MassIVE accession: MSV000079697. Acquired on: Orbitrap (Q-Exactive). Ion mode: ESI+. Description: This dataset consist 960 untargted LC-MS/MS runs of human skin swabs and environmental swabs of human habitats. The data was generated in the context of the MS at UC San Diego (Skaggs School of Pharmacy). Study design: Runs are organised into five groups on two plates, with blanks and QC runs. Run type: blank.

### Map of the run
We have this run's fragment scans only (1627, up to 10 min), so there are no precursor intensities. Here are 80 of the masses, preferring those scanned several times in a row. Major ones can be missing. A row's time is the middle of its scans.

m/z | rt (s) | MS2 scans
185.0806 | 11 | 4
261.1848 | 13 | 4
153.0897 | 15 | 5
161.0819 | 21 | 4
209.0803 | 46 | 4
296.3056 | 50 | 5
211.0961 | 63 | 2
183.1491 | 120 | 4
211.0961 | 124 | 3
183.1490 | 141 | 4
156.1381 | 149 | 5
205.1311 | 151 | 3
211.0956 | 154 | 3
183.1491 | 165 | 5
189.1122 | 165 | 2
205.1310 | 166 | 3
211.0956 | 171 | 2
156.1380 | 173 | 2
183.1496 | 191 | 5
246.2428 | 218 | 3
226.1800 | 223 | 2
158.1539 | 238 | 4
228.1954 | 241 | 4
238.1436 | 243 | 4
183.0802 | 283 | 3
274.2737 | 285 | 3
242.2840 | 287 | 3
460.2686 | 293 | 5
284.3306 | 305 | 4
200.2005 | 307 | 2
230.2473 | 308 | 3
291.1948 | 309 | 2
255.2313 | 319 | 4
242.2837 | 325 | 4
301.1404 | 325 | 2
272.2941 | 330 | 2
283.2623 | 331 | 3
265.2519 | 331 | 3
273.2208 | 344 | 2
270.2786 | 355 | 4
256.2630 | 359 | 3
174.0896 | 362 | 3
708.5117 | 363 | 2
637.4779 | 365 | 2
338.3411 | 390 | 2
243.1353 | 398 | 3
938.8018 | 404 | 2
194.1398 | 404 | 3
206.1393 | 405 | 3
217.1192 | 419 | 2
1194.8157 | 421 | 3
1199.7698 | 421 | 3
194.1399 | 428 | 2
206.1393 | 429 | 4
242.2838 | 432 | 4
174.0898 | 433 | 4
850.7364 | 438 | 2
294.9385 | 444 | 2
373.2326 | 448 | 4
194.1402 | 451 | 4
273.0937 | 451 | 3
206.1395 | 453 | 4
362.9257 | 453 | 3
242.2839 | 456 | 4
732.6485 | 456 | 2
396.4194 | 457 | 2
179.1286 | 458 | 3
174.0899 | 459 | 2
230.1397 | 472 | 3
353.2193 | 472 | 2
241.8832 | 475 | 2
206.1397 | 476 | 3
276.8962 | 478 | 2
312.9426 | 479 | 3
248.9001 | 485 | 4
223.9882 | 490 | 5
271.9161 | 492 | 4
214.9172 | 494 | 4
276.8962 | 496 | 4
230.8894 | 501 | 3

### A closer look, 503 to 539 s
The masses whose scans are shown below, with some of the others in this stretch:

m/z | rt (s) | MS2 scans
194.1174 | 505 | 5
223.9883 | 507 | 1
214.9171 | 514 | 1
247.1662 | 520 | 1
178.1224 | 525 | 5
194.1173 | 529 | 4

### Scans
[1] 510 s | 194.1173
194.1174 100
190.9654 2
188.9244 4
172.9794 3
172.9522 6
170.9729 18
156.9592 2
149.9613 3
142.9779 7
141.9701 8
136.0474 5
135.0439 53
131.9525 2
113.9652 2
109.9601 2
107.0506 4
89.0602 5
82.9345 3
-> Composition C11H16NO2+; not identified further.
Fragment ions:
  135.0439 = C8H7O2+ loss of C3H9N
  194.1174 = precursor

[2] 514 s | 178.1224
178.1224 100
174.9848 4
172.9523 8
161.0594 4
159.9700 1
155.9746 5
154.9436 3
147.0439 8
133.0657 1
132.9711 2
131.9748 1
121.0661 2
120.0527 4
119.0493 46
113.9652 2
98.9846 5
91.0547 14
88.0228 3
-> Composition C11H16NO+; not identified further.
Fragment ions:
  91.0547 = C7H7+ loss of C4H9NO
  119.0493 = C8H7O+ loss of C3H9N
  121.0661 = C8H9O+ loss of C3H7N
  178.1224 = precursor

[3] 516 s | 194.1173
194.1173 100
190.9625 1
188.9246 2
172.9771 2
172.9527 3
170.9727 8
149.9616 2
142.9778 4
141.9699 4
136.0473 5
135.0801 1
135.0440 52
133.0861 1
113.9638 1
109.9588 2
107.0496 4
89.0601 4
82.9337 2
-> Composition C11H16NO2+; not identified further.
Fragment ions:
  107.0496 = C7H7O+ loss of C4H9NO
  135.0440 = C8H7O2+ loss of C3H9N
  194.1173 = precursor

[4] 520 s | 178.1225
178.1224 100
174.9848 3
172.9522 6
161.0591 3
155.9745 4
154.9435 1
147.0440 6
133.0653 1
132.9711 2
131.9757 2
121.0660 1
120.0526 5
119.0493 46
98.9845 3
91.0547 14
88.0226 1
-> Composition C11H16NO+; not identified further.
Fragment ions:
  91.0547 = C7H7+ loss of C4H9NO
  119.0493 = C8H7O+ loss of C3H9N
  178.1224 = precursor

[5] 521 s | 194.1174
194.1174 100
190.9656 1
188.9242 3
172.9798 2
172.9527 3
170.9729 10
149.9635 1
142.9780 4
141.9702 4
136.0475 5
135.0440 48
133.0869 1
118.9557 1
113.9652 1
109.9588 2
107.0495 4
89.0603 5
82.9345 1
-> Composition C11H16NO2+; not identified further.
Fragment ions:
  107.0495 = C7H7O+ loss of C4H9NO
  135.0440 = C8H7O2+ loss of C3H9N
  194.1174 = precursor

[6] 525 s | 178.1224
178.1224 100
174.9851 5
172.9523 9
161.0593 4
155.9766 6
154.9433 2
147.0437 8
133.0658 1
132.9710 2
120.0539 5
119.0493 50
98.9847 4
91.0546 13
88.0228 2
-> Composition C11H16NO+; not identified further.
Fragment ions:
  91.0546 = C7H7+ loss of C4H9NO
  119.0493 = C8H7O+ loss of C3H9N
  178.1224 = precursor

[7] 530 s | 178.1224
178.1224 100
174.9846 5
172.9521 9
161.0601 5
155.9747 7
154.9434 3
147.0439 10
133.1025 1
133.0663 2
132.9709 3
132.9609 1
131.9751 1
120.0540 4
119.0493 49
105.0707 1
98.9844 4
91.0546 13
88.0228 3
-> Composition C11H16NO+; not identified further.
Fragment ions:
  91.0546 = C7H7+ loss of C4H9NO
  119.0493 = C8H7O+ loss of C3H9N
  178.1224 = precursor

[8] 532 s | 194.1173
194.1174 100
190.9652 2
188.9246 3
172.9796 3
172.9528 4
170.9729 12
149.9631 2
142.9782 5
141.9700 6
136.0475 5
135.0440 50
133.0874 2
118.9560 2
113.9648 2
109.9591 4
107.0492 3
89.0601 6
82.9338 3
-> Composition C11H16NO2+; not identified further.
Fragment ions:
  107.0492 = C7H7O+ loss of C4H9NO
  135.0440 = C8H7O2+ loss of C3H9N
  194.1174 = precursor

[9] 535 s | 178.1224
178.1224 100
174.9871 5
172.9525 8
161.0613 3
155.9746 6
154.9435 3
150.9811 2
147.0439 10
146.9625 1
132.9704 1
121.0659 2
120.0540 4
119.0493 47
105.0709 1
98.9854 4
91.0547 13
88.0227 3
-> Composition C11H16NO+; not identified further.
Fragment ions:
  91.0547 = C7H7+ loss of C4H9NO
  119.0493 = C8H7O+ loss of C3H9N
  121.0659 = C8H9O+ loss of C3H7N
  178.1224 = precursor

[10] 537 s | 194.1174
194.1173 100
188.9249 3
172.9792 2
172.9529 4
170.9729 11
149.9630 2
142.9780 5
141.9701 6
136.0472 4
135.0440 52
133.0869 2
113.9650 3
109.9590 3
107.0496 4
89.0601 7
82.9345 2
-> Composition C11H16NO2+; not identified further.
Fragment ions:
  107.0496 = C7H7O+ loss of C4H9NO
  135.0440 = C8H7O2+ loss of C3H9N
  194.1173 = precursor

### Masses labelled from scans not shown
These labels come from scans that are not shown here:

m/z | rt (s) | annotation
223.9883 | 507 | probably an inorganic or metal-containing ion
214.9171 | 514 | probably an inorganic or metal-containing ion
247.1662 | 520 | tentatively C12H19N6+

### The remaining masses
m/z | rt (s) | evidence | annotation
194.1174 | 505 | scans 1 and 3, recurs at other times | C11H16NO2+ (perhaps background, or a peak's tail)
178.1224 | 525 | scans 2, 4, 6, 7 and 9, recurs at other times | C11H16NO+ (perhaps background, or a peak's tail)
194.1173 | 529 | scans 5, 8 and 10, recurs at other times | C11H16NO2+ (perhaps background, or a peak's tail)